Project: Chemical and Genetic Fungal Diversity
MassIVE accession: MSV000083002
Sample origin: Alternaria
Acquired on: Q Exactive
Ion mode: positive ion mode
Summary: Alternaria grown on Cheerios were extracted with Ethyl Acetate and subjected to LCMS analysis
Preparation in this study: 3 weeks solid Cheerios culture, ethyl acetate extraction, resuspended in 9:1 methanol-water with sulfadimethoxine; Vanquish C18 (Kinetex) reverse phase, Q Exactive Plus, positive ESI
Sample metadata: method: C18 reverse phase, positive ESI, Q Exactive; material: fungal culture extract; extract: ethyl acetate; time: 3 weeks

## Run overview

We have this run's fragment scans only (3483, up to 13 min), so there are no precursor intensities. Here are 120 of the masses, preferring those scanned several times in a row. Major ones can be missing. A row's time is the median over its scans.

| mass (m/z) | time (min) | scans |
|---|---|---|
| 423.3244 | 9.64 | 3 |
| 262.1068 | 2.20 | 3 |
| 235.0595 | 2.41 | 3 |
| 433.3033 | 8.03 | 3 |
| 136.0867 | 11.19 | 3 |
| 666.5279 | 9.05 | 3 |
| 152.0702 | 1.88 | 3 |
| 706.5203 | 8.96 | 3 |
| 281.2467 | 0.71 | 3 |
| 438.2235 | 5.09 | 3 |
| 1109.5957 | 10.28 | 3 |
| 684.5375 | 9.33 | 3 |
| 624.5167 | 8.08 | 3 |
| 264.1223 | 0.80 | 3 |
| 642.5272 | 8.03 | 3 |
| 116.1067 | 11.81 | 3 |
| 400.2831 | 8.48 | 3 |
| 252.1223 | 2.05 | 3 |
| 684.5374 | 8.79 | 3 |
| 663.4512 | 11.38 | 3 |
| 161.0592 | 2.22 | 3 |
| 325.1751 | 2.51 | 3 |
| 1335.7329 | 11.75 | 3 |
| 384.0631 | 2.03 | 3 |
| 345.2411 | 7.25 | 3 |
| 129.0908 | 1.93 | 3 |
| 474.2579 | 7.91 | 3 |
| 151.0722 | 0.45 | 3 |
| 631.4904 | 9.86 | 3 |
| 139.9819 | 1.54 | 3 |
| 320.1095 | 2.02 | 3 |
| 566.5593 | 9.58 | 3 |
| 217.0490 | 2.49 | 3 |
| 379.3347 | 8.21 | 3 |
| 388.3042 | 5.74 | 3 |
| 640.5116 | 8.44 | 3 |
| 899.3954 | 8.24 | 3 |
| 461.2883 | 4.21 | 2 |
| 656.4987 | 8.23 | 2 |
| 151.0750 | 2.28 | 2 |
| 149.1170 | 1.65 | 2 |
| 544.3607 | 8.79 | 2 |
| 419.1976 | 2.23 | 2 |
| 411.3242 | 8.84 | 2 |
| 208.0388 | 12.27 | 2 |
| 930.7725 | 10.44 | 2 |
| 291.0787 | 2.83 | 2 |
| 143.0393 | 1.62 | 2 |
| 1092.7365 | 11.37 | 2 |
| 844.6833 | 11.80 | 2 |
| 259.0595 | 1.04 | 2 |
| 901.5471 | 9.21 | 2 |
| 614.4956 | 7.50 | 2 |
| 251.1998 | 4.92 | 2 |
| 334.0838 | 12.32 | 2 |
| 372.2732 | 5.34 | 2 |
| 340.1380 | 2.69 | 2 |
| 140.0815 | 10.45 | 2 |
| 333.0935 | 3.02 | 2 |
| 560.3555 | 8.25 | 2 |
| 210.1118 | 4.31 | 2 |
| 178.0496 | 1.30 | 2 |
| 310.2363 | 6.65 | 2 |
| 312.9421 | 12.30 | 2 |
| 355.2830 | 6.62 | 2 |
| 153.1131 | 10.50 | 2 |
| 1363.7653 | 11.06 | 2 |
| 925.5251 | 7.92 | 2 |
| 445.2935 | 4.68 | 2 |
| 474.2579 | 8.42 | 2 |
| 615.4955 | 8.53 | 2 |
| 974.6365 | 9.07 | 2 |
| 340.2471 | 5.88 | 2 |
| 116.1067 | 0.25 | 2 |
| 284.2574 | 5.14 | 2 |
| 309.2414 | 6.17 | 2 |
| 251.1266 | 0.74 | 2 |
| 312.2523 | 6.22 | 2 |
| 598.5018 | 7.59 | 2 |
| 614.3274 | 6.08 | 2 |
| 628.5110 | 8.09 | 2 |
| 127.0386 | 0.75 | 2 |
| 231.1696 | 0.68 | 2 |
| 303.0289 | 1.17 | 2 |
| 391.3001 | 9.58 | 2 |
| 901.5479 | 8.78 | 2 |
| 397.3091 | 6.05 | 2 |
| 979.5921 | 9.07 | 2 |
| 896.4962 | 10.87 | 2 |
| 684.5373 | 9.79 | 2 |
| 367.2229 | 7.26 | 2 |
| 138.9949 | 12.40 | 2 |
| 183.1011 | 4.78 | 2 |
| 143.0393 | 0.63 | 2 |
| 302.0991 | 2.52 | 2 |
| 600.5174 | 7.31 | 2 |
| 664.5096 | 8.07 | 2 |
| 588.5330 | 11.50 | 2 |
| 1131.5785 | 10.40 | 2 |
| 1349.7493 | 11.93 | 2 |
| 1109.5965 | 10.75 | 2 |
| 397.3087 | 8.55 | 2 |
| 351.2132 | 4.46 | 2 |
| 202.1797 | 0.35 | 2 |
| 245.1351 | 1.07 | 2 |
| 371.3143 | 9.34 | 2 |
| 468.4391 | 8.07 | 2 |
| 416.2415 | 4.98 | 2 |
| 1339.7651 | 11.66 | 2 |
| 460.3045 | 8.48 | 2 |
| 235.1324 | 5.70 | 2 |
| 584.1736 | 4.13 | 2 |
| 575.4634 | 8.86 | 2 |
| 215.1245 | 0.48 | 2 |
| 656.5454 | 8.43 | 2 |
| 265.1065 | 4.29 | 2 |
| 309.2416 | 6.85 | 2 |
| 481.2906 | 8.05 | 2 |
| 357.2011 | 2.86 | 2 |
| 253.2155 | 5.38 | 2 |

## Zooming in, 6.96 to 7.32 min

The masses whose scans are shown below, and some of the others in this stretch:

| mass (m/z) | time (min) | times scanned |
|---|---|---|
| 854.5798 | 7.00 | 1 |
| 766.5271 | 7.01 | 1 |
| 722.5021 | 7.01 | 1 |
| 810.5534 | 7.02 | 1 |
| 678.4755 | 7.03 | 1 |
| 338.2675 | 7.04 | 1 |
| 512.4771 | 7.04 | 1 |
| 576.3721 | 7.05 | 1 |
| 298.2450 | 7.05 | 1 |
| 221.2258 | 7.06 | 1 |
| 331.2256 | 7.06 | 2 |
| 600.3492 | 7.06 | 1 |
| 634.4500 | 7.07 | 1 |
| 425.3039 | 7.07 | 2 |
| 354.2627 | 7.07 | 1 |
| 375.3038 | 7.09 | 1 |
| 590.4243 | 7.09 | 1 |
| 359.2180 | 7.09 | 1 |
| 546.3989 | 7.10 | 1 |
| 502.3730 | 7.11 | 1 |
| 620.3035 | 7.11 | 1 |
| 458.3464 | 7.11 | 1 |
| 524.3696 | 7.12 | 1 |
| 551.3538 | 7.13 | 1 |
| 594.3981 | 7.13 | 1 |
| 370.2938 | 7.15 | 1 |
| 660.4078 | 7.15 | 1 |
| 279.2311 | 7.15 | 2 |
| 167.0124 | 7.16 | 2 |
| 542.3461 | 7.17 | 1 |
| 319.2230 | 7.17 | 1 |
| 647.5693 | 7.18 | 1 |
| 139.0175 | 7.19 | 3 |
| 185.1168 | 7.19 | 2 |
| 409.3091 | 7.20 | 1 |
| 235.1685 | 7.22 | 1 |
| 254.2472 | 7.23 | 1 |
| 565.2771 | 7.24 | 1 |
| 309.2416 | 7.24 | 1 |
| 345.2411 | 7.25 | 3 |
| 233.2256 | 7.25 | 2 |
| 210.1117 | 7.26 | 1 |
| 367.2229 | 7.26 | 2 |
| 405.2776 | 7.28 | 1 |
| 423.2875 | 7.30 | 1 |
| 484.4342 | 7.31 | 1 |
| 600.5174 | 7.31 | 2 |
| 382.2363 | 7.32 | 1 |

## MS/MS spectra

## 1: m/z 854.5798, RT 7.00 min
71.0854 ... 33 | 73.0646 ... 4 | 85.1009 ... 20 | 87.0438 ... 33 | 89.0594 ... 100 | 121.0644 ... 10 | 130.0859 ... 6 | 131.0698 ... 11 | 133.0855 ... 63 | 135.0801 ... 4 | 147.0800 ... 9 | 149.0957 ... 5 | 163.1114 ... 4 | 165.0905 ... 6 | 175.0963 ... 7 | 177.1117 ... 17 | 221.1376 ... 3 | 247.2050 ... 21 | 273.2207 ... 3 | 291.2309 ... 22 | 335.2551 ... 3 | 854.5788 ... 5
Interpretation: Tentatively CCCCCCCCCc1ccc(OCCOCCOCCOCCOCCOCCOCCOCCOCCOCCOCCOCCOCCOCCO)cc1 or a related isomer (C43H80O15, [M+NH4]+). Likely class: Phenol ethers.
Chance of each structure for C43H80O15 [M+NH4]+: CCCCCCCCCc1ccc(OCCOCCOCCOCCOCCOCCOCCOCCOCCOCCOCCOCCOCCOCCO)cc1 (0.33) | CCC(C)CCC(CC)c1ccc(OCCOCCOCCOCCOCCOCCOCCOCCOCCOCCOCCOCCOCCOCCO)cc1 (0.06) | CCCCCCC(C)(C)c1ccc(OCCOCCOCCOCCOCCOCCOCCOCCOCCOCCOCCOCCOCCOCCO)cc1 (0.04) | something else (0.57)
Assigned peaks: 71.0854 C5H11+ | 85.1009 C6H13+ | 87.0438 C4H7O2+ | 89.0594 C4H9O2+ | 121.0644 C8H9O+ | 131.0698 C6H11O3+ | 133.0855 C6H13O3+ | 147.0800 C10H11O+ | 149.0957 C10H13O+ | 165.0905 C10H13O2+ | 175.0963 C8H15O4+ | 177.1117 C8H17O4+ | 247.2050 C17H27O+ | 291.2309 C19H31O2+ | 854.5788 C43H84NO15+ (precursor)

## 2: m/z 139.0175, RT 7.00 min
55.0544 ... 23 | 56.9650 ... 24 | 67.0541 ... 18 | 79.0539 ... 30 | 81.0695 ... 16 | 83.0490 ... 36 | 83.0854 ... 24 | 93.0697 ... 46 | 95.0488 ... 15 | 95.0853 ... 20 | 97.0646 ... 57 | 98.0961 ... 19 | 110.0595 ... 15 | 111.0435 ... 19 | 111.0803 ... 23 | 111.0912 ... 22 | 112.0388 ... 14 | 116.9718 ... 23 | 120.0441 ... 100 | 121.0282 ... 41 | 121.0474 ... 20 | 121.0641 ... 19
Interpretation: Low-mass fragments fit 55.0544 C4H7+.

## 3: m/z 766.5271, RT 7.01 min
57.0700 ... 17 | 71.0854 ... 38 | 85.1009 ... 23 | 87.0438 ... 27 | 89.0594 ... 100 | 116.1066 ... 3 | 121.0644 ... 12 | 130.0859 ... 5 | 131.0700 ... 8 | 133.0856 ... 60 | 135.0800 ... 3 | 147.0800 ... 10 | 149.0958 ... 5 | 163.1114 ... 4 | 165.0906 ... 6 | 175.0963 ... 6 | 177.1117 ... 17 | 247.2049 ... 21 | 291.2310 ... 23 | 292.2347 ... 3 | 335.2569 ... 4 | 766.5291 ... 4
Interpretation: Tentatively CCCCCCCCCc1ccc(OCCOCCOCCOCCOCCOCCOCCOCCOCCOCCOCCOCCO)cc1 or a related isomer (C39H72O13, [M+NH4]+).
Chance of each structure for C39H72O13 [M+NH4]+: CCCCCCCCCc1ccc(OCCOCCOCCOCCOCCOCCOCCOCCOCCOCCOCCOCCO)cc1 (0.33) | CCCCCCC(C)(C)c1ccc(OCCOCCOCCOCCOCCOCCOCCOCCOCCOCCOCCOCCO)cc1 (0.04) | something else (0.63)
Assigned peaks: 57.0700 C4H9+ | 71.0854 C5H11+ | 85.1009 C6H13+ | 87.0438 C4H7O2+ | 89.0594 C4H9O2+ | 121.0644 C8H9O+ | 131.0700 C6H11O3+ | 133.0856 C6H13O3+ | 147.0800 C10H11O+ | 149.0958 C10H13O+ | 165.0906 C10H13O2+ | 175.0963 C8H15O4+ | 177.1117 C8H17O4+ | 247.2049 C17H27O+ | 291.2310 C19H31O2+ | 766.5291 C39H76NO13+ (precursor)

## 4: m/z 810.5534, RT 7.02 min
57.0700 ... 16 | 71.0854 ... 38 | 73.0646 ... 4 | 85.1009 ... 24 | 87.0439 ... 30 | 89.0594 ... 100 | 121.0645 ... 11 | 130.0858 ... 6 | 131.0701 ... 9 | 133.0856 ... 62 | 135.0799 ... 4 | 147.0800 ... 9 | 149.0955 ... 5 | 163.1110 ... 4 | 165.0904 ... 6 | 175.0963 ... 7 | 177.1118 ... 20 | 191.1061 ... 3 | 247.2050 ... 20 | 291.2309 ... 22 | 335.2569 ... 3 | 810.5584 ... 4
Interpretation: Tentatively CCCCCCCCCc1ccc(OCCOCCOCCOCCOCCOCCOCCOCCOCCOCCOCCOCCOCCO)cc1 or a related isomer (C41H76O14, [M+NH4]+).
Chance of each structure for C41H76O14 [M+NH4]+: CCCCCCCCCc1ccc(OCCOCCOCCOCCOCCOCCOCCOCCOCCOCCOCCOCCOCCO)cc1 (0.23) | CCCCCCC(C)(C)c1ccc(OCCOCCOCCOCCOCCOCCOCCOCCOCCOCCOCCOCCOCCO)cc1 (0.05) | CCC(C)CCC(CC)c1ccc(OCCOCCOCCOCCOCCOCCOCCOCCOCCOCCOCCOCCOCCO)cc1 (0.05) | CCCCCC(C)(CC)c1ccc(OCCOCCOCCOCCOCCOCCOCCOCCOCCOCCOCCOCCOCCO)cc1 (0.03) | something else (0.64)
Assigned peaks: 57.0700 C4H9+ | 71.0854 C5H11+ | 85.1009 C6H13+ | 87.0439 C4H7O2+ | 89.0594 C4H9O2+ | 121.0645 C8H9O+ | 131.0701 C6H11O3+ | 133.0856 C6H13O3+ | 147.0800 C10H11O+ | 149.0955 C10H13O+ | 165.0904 C10H13O2+ | 175.0963 C8H15O4+ | 177.1118 C8H17O4+ | 247.2050 C17H27O+ | 291.2309 C19H31O2+ | 810.5584 C41H80NO14+ (precursor)

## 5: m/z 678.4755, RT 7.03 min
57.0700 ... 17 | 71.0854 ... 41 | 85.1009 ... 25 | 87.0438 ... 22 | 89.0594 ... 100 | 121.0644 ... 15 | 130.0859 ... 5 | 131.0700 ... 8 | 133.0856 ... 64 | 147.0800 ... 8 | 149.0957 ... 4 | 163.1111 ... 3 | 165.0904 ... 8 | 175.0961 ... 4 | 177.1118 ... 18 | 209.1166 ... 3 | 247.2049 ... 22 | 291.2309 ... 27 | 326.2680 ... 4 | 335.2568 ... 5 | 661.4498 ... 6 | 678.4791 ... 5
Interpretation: Tentatively CCCCCCCCCc1ccc(OCCOCCOCCOCCOCCOCCOCCOCCOCCOCCO)cc1 or a related isomer (C35H64O11, [M+NH4]+).
Chance of each structure for C35H64O11 [M+NH4]+: CCCCCCCCCc1ccc(OCCOCCOCCOCCOCCOCCOCCOCCOCCOCCO)cc1 (0.18) | CCCCCCC(C)(C)c1ccc(OCCOCCOCCOCCOCCOCCOCCOCCOCCOCCO)cc1 (0.14) | CC(C)CC(C)CC(C)c1ccc(OCCOCCOCCOCCOCCOCCOCCOCCOCCOCCO)cc1 (0.06) | something else (0.62)
Assigned peaks: 57.0700 C4H9+ | 71.0854 C5H11+ | 85.1009 C6H13+ | 87.0438 C4H7O2+ | 89.0594 C4H9O2+ | 121.0644 C8H9O+ | 131.0700 C6H11O3+ | 133.0856 C6H13O3+ | 147.0800 C10H11O+ | 149.0957 C10H13O+ | 165.0904 C10H13O2+ | 177.1118 C8H17O4+ | 247.2049 C17H27O+ | 291.2309 C19H31O2+ | 335.2568 C21H35O3+ | 661.4498 C35H65O11+ (NH3 lost) | 678.4791 C35H68NO11+ (precursor)

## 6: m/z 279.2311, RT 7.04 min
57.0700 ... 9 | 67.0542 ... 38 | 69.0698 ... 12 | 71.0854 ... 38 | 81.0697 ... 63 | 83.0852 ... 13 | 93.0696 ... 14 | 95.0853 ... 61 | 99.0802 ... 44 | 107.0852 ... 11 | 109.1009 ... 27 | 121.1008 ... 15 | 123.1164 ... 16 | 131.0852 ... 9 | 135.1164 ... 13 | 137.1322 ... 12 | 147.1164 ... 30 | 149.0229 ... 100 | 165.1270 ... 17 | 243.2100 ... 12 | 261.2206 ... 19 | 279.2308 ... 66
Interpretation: Ion formula C18H31O2+; adduct and structure open.
Assigned peaks: 57.0700 C4H9+ | 67.0542 C5H7+ | 69.0698 C5H9+ | 71.0854 C5H11+ | 81.0697 C6H9+ (C12H22O2 lost) | 83.0852 C6H11+ (C12H20O2 lost) | 93.0696 C7H9+ (C11H22O2 lost) | 95.0853 C7H11+ (C11H20O2 lost) | 99.0802 C6H11O+ (C12H20O lost) | 107.0852 C8H11+ (C10H20O2 lost) | 109.1009 C8H13+ (C10H18O2 lost) | 123.1164 C9H15+ (C9H16O2 lost) | 131.0852 C10H11+ | 135.1164 C10H15+ (C8H16O2 lost) | 137.1322 C10H17+ (C8H14O2 lost) | 147.1164 C11H15+ (C7H16O2 lost) | 165.1270 C11H17O+ (C7H14O lost) | 243.2100 C18H27+ (2 H2O lost) | 261.2206 C18H29O+ (H2O lost) | 279.2308 C18H31O2+ (precursor)

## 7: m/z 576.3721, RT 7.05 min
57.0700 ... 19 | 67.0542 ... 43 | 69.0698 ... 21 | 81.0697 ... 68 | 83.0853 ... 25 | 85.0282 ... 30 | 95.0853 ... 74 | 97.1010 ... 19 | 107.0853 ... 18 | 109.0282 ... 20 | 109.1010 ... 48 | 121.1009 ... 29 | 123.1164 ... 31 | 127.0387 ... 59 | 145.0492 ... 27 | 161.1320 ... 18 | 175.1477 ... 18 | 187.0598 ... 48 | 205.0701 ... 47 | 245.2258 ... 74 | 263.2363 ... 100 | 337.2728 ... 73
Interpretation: Ion C29H54NO10+, likely [M+NH4]+ of C29H50O10; structure open.
Chance of each structure for C29H50O10 [M+NH4]+: CCCCCC=CCC=CCCCCCCCC(=O)OCC(O)COC1OC(COC(C)=O)C(O)C(O)C1O (in silico) (0.19) | something else (0.81)
Assigned peaks: 57.0700 C4H9+ | 67.0542 C5H7+ | 69.0698 C5H9+ | 81.0697 C6H9+ | 83.0853 C6H11+ | 85.0282 C4H5O2+ | 95.0853 C7H11+ | 97.1010 C7H13+ | 107.0853 C8H11+ | 109.0282 C6H5O2+ | 109.1010 C8H13+ | 123.1164 C9H15+ | 127.0387 C6H7O3+ | 145.0492 C6H9O4+ | 161.1320 C12H17+ | 175.1477 C13H19+ | 187.0598 C8H11O5+ | 205.0701 C8H13O6+ | 245.2258 C18H29+ | 263.2363 C18H31O+ | 337.2728 C21H37O3+

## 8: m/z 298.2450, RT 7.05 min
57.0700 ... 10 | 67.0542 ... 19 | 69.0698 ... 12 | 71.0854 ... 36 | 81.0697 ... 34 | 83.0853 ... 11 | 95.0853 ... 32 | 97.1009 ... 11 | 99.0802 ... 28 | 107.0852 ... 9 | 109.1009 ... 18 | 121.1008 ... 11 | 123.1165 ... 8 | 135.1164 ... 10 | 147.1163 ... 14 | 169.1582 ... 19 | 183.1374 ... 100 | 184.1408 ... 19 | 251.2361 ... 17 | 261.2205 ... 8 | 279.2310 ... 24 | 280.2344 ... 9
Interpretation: Ion formula C18H33O3+; adduct and structure open. What was isolated is the M+1 isotope of that ion.

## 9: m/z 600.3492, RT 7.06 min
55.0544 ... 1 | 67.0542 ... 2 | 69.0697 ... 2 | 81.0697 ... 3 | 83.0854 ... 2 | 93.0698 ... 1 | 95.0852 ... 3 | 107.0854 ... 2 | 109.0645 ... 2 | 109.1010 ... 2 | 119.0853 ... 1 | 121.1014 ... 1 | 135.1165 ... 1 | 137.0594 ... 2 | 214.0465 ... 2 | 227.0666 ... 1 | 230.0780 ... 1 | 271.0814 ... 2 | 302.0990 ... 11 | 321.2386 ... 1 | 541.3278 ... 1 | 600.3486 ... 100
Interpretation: Low-mass fragments fit 137.0594 C8H9O2+, 135.1165 C10H15+, 119.0853 C9H11+, 109.1010 C8H13+, 109.0645 C7H9O+, 107.0854 C8H11+, 95.0852 C7H11+, 93.0698 C7H9+, 83.0854 C6H11+, 81.0697 C6H9+, 69.0697 C5H9+, 67.0542 C5H7+, 55.0544 C4H7+. Candidate ion formulas, none certain: C27H55NO11P+, score 0.42; C32H51NNaO8+, score 0.10.

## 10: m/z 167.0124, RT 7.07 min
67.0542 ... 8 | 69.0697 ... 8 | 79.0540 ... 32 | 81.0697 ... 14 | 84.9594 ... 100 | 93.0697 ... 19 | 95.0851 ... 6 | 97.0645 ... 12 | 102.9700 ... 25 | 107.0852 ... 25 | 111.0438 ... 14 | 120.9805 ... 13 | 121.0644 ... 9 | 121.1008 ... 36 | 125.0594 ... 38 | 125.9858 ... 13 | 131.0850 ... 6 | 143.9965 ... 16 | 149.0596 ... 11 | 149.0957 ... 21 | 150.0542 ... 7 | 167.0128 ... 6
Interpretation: Ion formula probably C11H3O2+. Possibly formed in the source. Some main peaks are unassigned, so the spectrum may be mixed.

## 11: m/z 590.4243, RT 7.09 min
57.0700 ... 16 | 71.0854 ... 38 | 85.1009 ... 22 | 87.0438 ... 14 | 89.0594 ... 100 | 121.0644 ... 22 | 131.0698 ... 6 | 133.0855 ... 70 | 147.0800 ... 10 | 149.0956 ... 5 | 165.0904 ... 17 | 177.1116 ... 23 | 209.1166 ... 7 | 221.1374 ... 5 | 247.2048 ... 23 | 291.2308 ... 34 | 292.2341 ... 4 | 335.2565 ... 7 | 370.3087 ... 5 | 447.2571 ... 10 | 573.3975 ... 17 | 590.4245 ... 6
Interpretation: Tentatively CCCCCCCCCc1ccc(OCCOCCOCCOCCOCCOCCOCCOCCO)cc1 or a related isomer (C31H56O9, [M+NH4]+). Likely class: Phenol ethers.
Chance of each structure for C31H56O9 [M+NH4]+: CCCCCCCCCc1ccc(OCCOCCOCCOCCOCCOCCOCCOCCO)cc1 (0.30) | CCCCCCC(C)(C)c1ccc(OCCOCCOCCOCCOCCOCCOCCOCCO)cc1 (0.20) | something else (0.50)
Assigned peaks: 57.0700 C4H9+ | 71.0854 C5H11+ | 85.1009 C6H13+ | 87.0438 C4H7O2+ | 121.0644 C8H9O+ | 131.0698 C6H11O3+ | 147.0800 C10H11O+ | 149.0956 C10H13O+ | 165.0904 C10H13O2+ | 209.1166 C12H17O3+ | 247.2048 C17H27O+ | 291.2308 C19H31O2+ | 447.2571 C22H39O9+ (C9H21N lost) | 573.3975 C31H57O9+ (NH3 lost) | 590.4245 C31H60NO9+ (precursor)

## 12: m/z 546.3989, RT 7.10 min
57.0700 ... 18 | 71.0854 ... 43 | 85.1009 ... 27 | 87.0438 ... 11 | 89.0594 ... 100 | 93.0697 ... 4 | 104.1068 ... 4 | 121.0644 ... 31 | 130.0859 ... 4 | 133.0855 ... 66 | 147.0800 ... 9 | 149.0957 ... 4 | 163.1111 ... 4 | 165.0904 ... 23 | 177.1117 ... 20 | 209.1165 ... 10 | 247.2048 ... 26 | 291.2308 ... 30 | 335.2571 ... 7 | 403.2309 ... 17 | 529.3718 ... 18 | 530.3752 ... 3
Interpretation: Tentatively CCCCCCCCCc1ccc(OCCOCCOCCOCCOCCOCCOCCO)cc1 or a related isomer (C29H52O8, [M+NH4]+). Likely class: Benzene and substituted derivatives.
Chance of each structure for C29H52O8 [M+NH4]+: CCCCCCCCCc1ccc(OCCOCCOCCOCCOCCOCCOCCO)cc1 (0.22) | CCCCCCC(C)(C)c1ccc(OCCOCCOCCOCCOCCOCCOCCO)cc1 (0.18) | something else (0.60)
Assigned peaks: 57.0700 C4H9+ | 71.0854 C5H11+ | 85.1009 C6H13+ | 87.0438 C4H7O2+ | 121.0644 C8H9O+ | 147.0800 C10H11O+ | 165.0904 C10H13O2+ | 209.1165 C12H17O3+ | 247.2048 C17H27O+ | 291.2308 C19H31O2+ | 403.2309 C20H35O8+ (C9H21N lost) | 529.3718 C29H53O8+ (NH3 lost)

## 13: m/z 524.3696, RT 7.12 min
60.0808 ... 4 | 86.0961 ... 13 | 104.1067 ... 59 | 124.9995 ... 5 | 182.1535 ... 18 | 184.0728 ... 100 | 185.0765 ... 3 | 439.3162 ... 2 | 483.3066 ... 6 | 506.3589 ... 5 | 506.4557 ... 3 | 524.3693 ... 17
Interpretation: LPC 18:0, C26H54NO7P, [M+H]+; lysophosphatidylcholine by its class-specific fragments.
Assigned peaks: 60.0808 C3H10N+ | 86.0961 C5H12N+ | 104.1067 C5H14NO+ | 124.9995 C2H6O4P+ | 182.1535 C11H20NO+ | 184.0728 C5H15NO4P+ | 506.3589 C26H53NO6P+ (H2O lost) | 524.3693 C26H55NO7P+ (precursor)

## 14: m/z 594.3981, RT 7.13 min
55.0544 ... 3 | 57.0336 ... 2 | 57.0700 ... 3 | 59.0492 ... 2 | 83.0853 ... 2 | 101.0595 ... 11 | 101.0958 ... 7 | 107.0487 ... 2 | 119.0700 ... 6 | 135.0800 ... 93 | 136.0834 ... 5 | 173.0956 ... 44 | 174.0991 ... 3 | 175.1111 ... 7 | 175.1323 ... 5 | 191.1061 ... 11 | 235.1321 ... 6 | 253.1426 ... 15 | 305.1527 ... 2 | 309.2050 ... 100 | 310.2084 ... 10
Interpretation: Ion C33H56NO8+, likely [M+NH4]+ of C33H52O8; structure open. Likely class: Benzene and substituted derivatives.
Chance of each structure for C33H52O8 [M+NH4]+: CCCCOCCOCC(O)COc1ccc(C(C)(C)c2ccc(OCC(O)COCCOCCCC)cc2)cc1 (in silico) (0.21) | something else (0.79)
Assigned peaks: 101.0595 C5H9O2+ | 101.0958 C6H13O+ | 119.0700 C5H11O3+ | 135.0800 C9H11O+ | 173.0956 C12H13O+ | 175.1111 C12H15O+ | 175.1323 C9H19O3+ | 191.1061 C12H15O2+ | 235.1321 C14H19O3+ | 253.1426 C14H21O4+ | 309.2050 C18H29O4+

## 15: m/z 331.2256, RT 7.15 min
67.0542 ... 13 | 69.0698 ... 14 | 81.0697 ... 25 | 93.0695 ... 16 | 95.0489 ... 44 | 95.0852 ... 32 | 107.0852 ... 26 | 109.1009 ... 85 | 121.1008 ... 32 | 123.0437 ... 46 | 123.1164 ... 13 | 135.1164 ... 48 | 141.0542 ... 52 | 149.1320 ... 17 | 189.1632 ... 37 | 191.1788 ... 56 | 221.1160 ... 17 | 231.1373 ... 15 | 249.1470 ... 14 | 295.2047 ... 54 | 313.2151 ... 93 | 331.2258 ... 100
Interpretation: Ion formula C21H31O3+; adduct and structure open. Likely class: Prenol lipids.
Assigned peaks: 67.0542 C5H7+ | 69.0698 C5H9+ | 81.0697 C6H9+ | 93.0695 C7H9+ | 95.0489 C6H7O+ | 95.0852 C7H11+ | 107.0852 C8H11+ | 109.1009 C8H13+ | 123.0437 C7H7O2+ | 123.1164 C9H15+ | 135.1164 C10H15+ (C11H16O3 lost) | 141.0542 C7H9O3+ (C14H22 lost) | 149.1320 C11H17+ (C10H14O3 lost) | 189.1632 C14H21+ (C7H10O3 lost) | 191.1788 C14H23+ (C7H8O3 lost) | 221.1160 C13H17O3+ (C8H14 lost) | 231.1373 C15H19O2+ (C6H12O lost) | 249.1470 C15H21O3+ (C6H10 lost) | 295.2047 C21H27O+ (2 H2O lost) | 313.2151 C21H29O2+ (H2O lost) | 331.2258 C21H31O3+ (precursor)

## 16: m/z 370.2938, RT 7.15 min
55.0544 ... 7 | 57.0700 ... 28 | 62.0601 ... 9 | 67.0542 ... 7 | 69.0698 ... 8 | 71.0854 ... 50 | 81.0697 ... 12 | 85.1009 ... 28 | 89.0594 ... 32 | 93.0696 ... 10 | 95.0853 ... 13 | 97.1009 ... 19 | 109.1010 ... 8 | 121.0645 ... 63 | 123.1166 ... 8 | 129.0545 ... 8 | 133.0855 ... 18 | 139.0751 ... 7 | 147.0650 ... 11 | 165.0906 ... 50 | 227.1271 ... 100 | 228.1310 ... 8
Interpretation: Ion formula C21H40NO4+; adduct and structure open. Likely class: Phenol ethers.
Assigned peaks: 55.0544 C4H7+ | 57.0700 C4H9+ | 67.0542 C5H7+ | 69.0698 C5H9+ | 71.0854 C5H11+ | 81.0697 C6H9+ | 85.1009 C6H13+ | 93.0696 C7H9+ | 95.0853 C7H11+ | 97.1009 C7H13+ | 109.1010 C8H13+ | 121.0645 C8H9O+ | 123.1166 C9H15+ | 129.0545 C6H9O3+ | 139.0751 C8H11O2+ | 147.0650 C6H11O4+ | 165.0906 C10H13O2+ | 227.1271 C12H19O4+ (C9H21N lost)

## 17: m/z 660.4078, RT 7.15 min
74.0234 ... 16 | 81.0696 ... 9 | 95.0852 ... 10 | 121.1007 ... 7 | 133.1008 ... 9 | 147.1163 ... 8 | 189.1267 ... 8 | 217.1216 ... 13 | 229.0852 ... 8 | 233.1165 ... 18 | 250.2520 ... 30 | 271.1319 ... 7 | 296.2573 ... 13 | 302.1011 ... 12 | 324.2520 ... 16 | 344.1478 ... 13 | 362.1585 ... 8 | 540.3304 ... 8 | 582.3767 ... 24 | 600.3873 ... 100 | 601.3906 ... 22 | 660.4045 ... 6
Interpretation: Precursor loses C2H4O2 to 600.3873. Candidate ion formulas, none certain: C37H58NO9+, score 0.72. Assuming C37H58NO9+: assigned ions: 600.3873 C35H54NO7+, 582.3767 C35H52NO6+, 540.3304 C32H46NO6+, 362.1585 C19H24NO6+, 344.1478 C19H22NO5+, 324.2520 C19H34NO3+, 302.1011 C16H16NO5+, 296.2573 C18H34NO2+, 271.1319 C17H19O3+, 250.2520 C17H32N+, 233.1165 C14H17O3+, 229.0852 C14H13O3+, 217.1216 C14H17O2+, 189.1267 C13H17O+, 147.1163 C11H15+, 133.1008 C10H13+, 95.0852 C7H11+, 81.0696 C6H9+.

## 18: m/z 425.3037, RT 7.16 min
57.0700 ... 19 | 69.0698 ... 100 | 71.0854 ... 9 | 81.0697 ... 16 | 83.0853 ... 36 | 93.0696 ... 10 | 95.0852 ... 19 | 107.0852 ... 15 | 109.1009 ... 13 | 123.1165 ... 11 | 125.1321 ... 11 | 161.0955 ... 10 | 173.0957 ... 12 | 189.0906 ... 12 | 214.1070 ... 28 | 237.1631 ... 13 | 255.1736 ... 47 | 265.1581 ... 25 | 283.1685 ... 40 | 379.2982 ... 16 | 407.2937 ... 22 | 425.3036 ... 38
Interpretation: Ion formula C28H41O3+; adduct and structure open.
Assigned peaks: 57.0700 C4H9+ | 69.0698 C5H9+ | 71.0854 C5H11+ | 81.0697 C6H9+ | 83.0853 C6H11+ | 93.0696 C7H9+ | 95.0852 C7H11+ | 107.0852 C8H11+ | 109.1009 C8H13+ | 123.1165 C9H15+ | 125.1321 C9H17+ | 161.0955 C11H13O+ | 173.0957 C12H13O+ | 189.0906 C12H13O2+ | 237.1631 C18H21+ (C10H20O3 lost) | 255.1736 C18H23O+ (C10H18O2 lost) | 265.1581 C19H21O+ (C9H20O2 lost) | 283.1685 C19H23O2+ (C9H18O lost) | 379.2982 C27H39O+ (CH2O2 lost) | 407.2937 C28H39O2+ (H2O lost) | 425.3036 C28H41O3+ (precursor)

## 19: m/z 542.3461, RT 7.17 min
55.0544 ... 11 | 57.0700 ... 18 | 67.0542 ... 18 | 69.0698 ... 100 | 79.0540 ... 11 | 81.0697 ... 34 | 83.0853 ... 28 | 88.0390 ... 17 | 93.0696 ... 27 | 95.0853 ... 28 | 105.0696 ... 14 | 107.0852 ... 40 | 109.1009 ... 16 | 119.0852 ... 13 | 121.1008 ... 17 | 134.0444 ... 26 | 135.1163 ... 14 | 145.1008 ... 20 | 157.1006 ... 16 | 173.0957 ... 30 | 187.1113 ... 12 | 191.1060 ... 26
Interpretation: Ion formula probably C32H48NO6+. This ion alone may not settle the call.
Assigned peaks: 55.0544 C4H7+ | 57.0700 C4H9+ | 67.0542 C5H7+ | 69.0698 C5H9+ | 79.0540 C6H7+ | 81.0697 C6H9+ | 83.0853 C6H11+ | 88.0390 C3H6NO2+ | 93.0696 C7H9+ | 95.0853 C7H11+ | 105.0696 C8H9+ | 107.0852 C8H11+ | 109.1009 C8H13+ | 119.0852 C9H11+ | 134.0444 C4H8NO4+ | 135.1163 C10H15+ | 145.1008 C11H13+ | 157.1006 C12H13+ | 173.0957 C12H13O+ | 187.1113 C13H15O+ | 191.1060 C12H15O2+

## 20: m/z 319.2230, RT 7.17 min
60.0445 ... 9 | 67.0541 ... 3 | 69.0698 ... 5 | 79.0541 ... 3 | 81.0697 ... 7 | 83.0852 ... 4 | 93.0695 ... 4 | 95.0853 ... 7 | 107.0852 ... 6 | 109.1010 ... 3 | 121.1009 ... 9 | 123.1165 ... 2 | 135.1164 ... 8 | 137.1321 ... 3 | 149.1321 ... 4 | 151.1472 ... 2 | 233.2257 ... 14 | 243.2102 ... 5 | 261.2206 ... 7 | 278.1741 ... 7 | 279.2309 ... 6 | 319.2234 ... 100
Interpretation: Ion formula C18H32NaO3+; adduct and structure open. This ion alone may not settle the call.
Assigned peaks: 67.0541 C5H7+ | 69.0698 C5H9+ | 79.0541 C6H7+ | 81.0697 C6H9+ | 83.0852 C6H11+ | 93.0695 C7H9+ | 95.0853 C7H11+ | 107.0852 C8H11+ | 109.1010 C8H13+ | 123.1165 C9H15+ (C9H17NaO3 lost) | 135.1164 C10H15+ (C8H17NaO3 lost) | 137.1321 C10H17+ (C8H15NaO3 lost) | 149.1321 C11H17+ (C7H15NaO3 lost) | 151.1472 C11H19+ (C7H13NaO3 lost) | 233.2257 C17H29+ (CH3NaO3 lost) | 243.2102 C18H27+ | 261.2206 C18H29O+ | 279.2309 C18H31O2+ (HNaO lost) | 319.2234 C18H32NaO3+ (precursor)

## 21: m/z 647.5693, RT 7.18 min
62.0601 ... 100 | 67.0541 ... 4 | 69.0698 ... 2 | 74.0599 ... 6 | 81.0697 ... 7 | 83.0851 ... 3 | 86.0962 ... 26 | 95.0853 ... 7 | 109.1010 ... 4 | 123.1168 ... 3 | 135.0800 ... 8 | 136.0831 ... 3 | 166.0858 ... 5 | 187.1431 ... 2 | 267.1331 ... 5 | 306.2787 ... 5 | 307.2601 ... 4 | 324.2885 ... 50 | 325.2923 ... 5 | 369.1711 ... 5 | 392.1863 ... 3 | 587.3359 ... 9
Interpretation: Ion formula C40H75N2O4+; adduct and structure open.
Assigned peaks: 62.0601 C2H8NO+ | 74.0599 C3H8NO+ | 81.0697 C6H9+ | 86.0962 C5H12N+ | 95.0853 C7H11+ | 109.1010 C8H13+ | 135.0800 C9H11O+ | 166.0858 C9H12NO2+ | 267.1331 C13H19N2O4+ | 306.2787 C20H36NO+ | 324.2885 C20H38NO2+

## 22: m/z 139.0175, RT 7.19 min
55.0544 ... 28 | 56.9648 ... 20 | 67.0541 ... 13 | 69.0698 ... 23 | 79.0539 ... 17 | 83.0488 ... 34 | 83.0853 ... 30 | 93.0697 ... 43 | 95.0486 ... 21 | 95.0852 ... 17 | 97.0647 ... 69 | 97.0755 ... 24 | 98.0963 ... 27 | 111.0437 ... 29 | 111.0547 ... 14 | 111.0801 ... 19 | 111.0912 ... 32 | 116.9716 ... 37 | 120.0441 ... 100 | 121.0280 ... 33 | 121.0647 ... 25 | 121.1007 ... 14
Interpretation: Low-mass fragments fit 55.0544 C4H7+.

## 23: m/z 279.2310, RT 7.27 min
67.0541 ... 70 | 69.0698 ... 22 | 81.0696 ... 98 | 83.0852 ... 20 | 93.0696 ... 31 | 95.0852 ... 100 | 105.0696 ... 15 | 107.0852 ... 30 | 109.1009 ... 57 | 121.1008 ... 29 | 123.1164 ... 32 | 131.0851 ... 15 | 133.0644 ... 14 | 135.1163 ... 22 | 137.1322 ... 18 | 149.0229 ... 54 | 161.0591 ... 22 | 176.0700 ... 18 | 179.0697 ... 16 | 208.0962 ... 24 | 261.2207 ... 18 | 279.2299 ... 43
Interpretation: Ion formula C18H31O2+; adduct and structure open.
Assigned peaks: 67.0541 C5H7+ | 69.0698 C5H9+ | 81.0696 C6H9+ (C12H22O2 lost) | 83.0852 C6H11+ (C12H20O2 lost) | 93.0696 C7H9+ (C11H22O2 lost) | 95.0852 C7H11+ (C11H20O2 lost) | 105.0696 C8H9+ (C10H22O2 lost) | 107.0852 C8H11+ (C10H20O2 lost) | 109.1009 C8H13+ (C10H18O2 lost) | 123.1164 C9H15+ (C9H16O2 lost) | 131.0851 C10H11+ | 133.0644 C9H9O+ | 135.1163 C10H15+ (C8H16O2 lost) | 137.1322 C10H17+ (C8H14O2 lost) | 261.2207 C18H29O+ (H2O lost) | 279.2299 C18H31O2+ (precursor)

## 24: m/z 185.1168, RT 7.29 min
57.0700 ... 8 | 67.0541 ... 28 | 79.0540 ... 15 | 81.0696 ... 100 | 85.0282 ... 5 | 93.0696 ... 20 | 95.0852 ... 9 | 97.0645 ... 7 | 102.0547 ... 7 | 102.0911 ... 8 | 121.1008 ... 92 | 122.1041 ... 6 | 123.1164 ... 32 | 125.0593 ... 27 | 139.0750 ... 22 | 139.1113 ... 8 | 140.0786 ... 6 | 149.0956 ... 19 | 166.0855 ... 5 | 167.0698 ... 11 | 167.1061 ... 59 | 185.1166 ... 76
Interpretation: Ion C10H17O3+, likely [M+H]+ of C10H16O3; structure open.
Assigned peaks: 57.0700 C4H9+ (C6H8O3 lost) | 67.0541 C5H7+ (C5H10O3 lost) | 79.0540 C6H7+ (C4H10O3 lost) | 81.0696 C6H9+ (C4H8O3 lost) | 85.0282 C4H5O2+ (C6H12O lost) | 93.0696 C7H9+ (C3H8O3 lost) | 95.0852 C7H11+ (C3H6O3 lost) | 97.0645 C6H9O+ (C4H8O2 lost) | 123.1164 C9H15+ (CH2O3 lost) | 125.0593 C7H9O2+ (C3H8O lost) | 139.0750 C8H11O2+ (C2H6O lost) | 139.1113 C9H15O+ (CH2O2 lost) | 149.0956 C10H13O+ (2 H2O lost) | 167.1061 C10H15O2+ (H2O lost) | 185.1166 C10H17O3+ (precursor)

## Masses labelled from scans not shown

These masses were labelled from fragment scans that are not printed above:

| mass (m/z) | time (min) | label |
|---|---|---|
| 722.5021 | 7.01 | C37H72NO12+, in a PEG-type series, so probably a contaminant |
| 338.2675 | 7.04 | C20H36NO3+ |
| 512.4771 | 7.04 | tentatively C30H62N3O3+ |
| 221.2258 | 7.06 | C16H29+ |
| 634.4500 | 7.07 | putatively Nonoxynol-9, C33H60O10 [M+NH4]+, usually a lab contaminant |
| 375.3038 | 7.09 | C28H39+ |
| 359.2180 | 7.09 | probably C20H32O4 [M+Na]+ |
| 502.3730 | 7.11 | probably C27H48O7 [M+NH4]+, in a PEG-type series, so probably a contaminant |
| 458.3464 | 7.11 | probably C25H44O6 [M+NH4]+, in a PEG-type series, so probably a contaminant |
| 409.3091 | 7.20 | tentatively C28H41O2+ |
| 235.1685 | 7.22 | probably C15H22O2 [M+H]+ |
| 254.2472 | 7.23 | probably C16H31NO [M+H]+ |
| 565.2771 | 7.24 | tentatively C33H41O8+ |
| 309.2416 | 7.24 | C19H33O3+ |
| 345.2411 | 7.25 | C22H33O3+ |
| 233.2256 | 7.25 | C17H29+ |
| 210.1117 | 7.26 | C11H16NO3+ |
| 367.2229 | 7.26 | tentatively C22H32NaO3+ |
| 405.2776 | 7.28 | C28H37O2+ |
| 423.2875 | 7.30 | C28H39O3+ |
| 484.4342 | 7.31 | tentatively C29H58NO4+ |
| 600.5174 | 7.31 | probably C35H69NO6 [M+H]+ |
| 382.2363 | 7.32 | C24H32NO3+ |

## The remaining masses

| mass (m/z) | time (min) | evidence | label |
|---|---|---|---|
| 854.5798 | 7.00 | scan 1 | tentatively CCCCCCCCCc1ccc(OCCOCCOCCOCCOCCOCCOCCOCCOCCOCCOCCOCCOCCOCCO)cc1 or an isomer, C43H80O15 [M+NH4]+, usually a lab contaminant |
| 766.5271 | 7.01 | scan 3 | tentatively CCCCCCCCCc1ccc(OCCOCCOCCOCCOCCOCCOCCOCCOCCOCCOCCOCCO)cc1 or an isomer, C39H72O13 [M+NH4]+, usually a lab contaminant |
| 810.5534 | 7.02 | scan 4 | tentatively CCCCCCCCCc1ccc(OCCOCCOCCOCCOCCOCCOCCOCCOCCOCCOCCOCCOCCO)cc1 or an isomer, C41H76O14 [M+NH4]+, usually a lab contaminant |
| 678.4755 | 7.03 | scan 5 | tentatively CCCCCCCCCc1ccc(OCCOCCOCCOCCOCCOCCOCCOCCOCCOCCO)cc1 or an isomer, C35H64O11 [M+NH4]+, usually a lab contaminant |
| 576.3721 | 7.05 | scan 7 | probably C29H50O10 [M+NH4]+ |
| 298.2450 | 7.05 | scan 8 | perhaps an isotope peak of C18H33O3+ |
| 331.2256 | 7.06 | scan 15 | C21H31O3+ |
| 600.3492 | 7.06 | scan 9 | unlabelled |
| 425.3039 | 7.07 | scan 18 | C28H41O3+ |
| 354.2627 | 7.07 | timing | probably [M+NH4]+ of the molecule that gives 359.2180 (C20H32O4) |
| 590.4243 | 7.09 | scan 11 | tentatively CCCCCCCCCc1ccc(OCCOCCOCCOCCOCCOCCOCCOCCO)cc1 or an isomer, C31H56O9 [M+NH4]+, usually a lab contaminant |
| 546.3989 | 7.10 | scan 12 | tentatively CCCCCCCCCc1ccc(OCCOCCOCCOCCOCCOCCOCCO)cc1 or an isomer, C29H52O8 [M+NH4]+, usually a lab contaminant |
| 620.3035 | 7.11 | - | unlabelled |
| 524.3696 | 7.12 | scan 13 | LPC 18:0, C26H54NO7P [M+H]+ |
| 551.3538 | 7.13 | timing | probably [M+Na]+ of the molecule that gives 546.3989 (tentatively CCCCCCCCCc1ccc(OCCOCCOCCOCCOCCOCCOCCO)cc1 or an isomer), usually a lab contaminant |
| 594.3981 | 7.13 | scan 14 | probably C33H52O8 [M+NH4]+ |
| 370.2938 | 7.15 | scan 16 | C21H40NO4+ |
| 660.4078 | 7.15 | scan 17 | unlabelled |
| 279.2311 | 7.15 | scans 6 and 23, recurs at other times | C18H31O2+ (perhaps background, or a peak's tail) |
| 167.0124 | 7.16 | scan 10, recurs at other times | tentatively C11H3O2+ (the spectrum may be mixed) (perhaps background, or a peak's tail) |
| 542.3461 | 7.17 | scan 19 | tentatively C32H48NO6+ |
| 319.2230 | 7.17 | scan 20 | probably C18H32NaO3+ |
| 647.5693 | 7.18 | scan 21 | C40H75N2O4+ |
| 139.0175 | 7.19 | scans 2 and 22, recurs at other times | unlabelled (perhaps background, or a peak's tail) |
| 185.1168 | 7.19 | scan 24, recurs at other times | probably C10H16O3 [M+H]+ (perhaps background, or a peak's tail) |

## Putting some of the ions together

- At 7.09 min, 2 masses probably come from one molecule, C20H32O4: 359.2180 [M+Na]+ and 354.2627 [M+NH4]+.
- At 7.10 min, 2 masses probably come from one molecule, tentatively CCCCCCCCCc1ccc(OCCOCCOCCOCCOCCOCCOCCO)cc1 or an isomer (C29H52O8), usually a lab contaminant: 546.3989 [M+NH4]+ and 551.3538 [M+Na]+.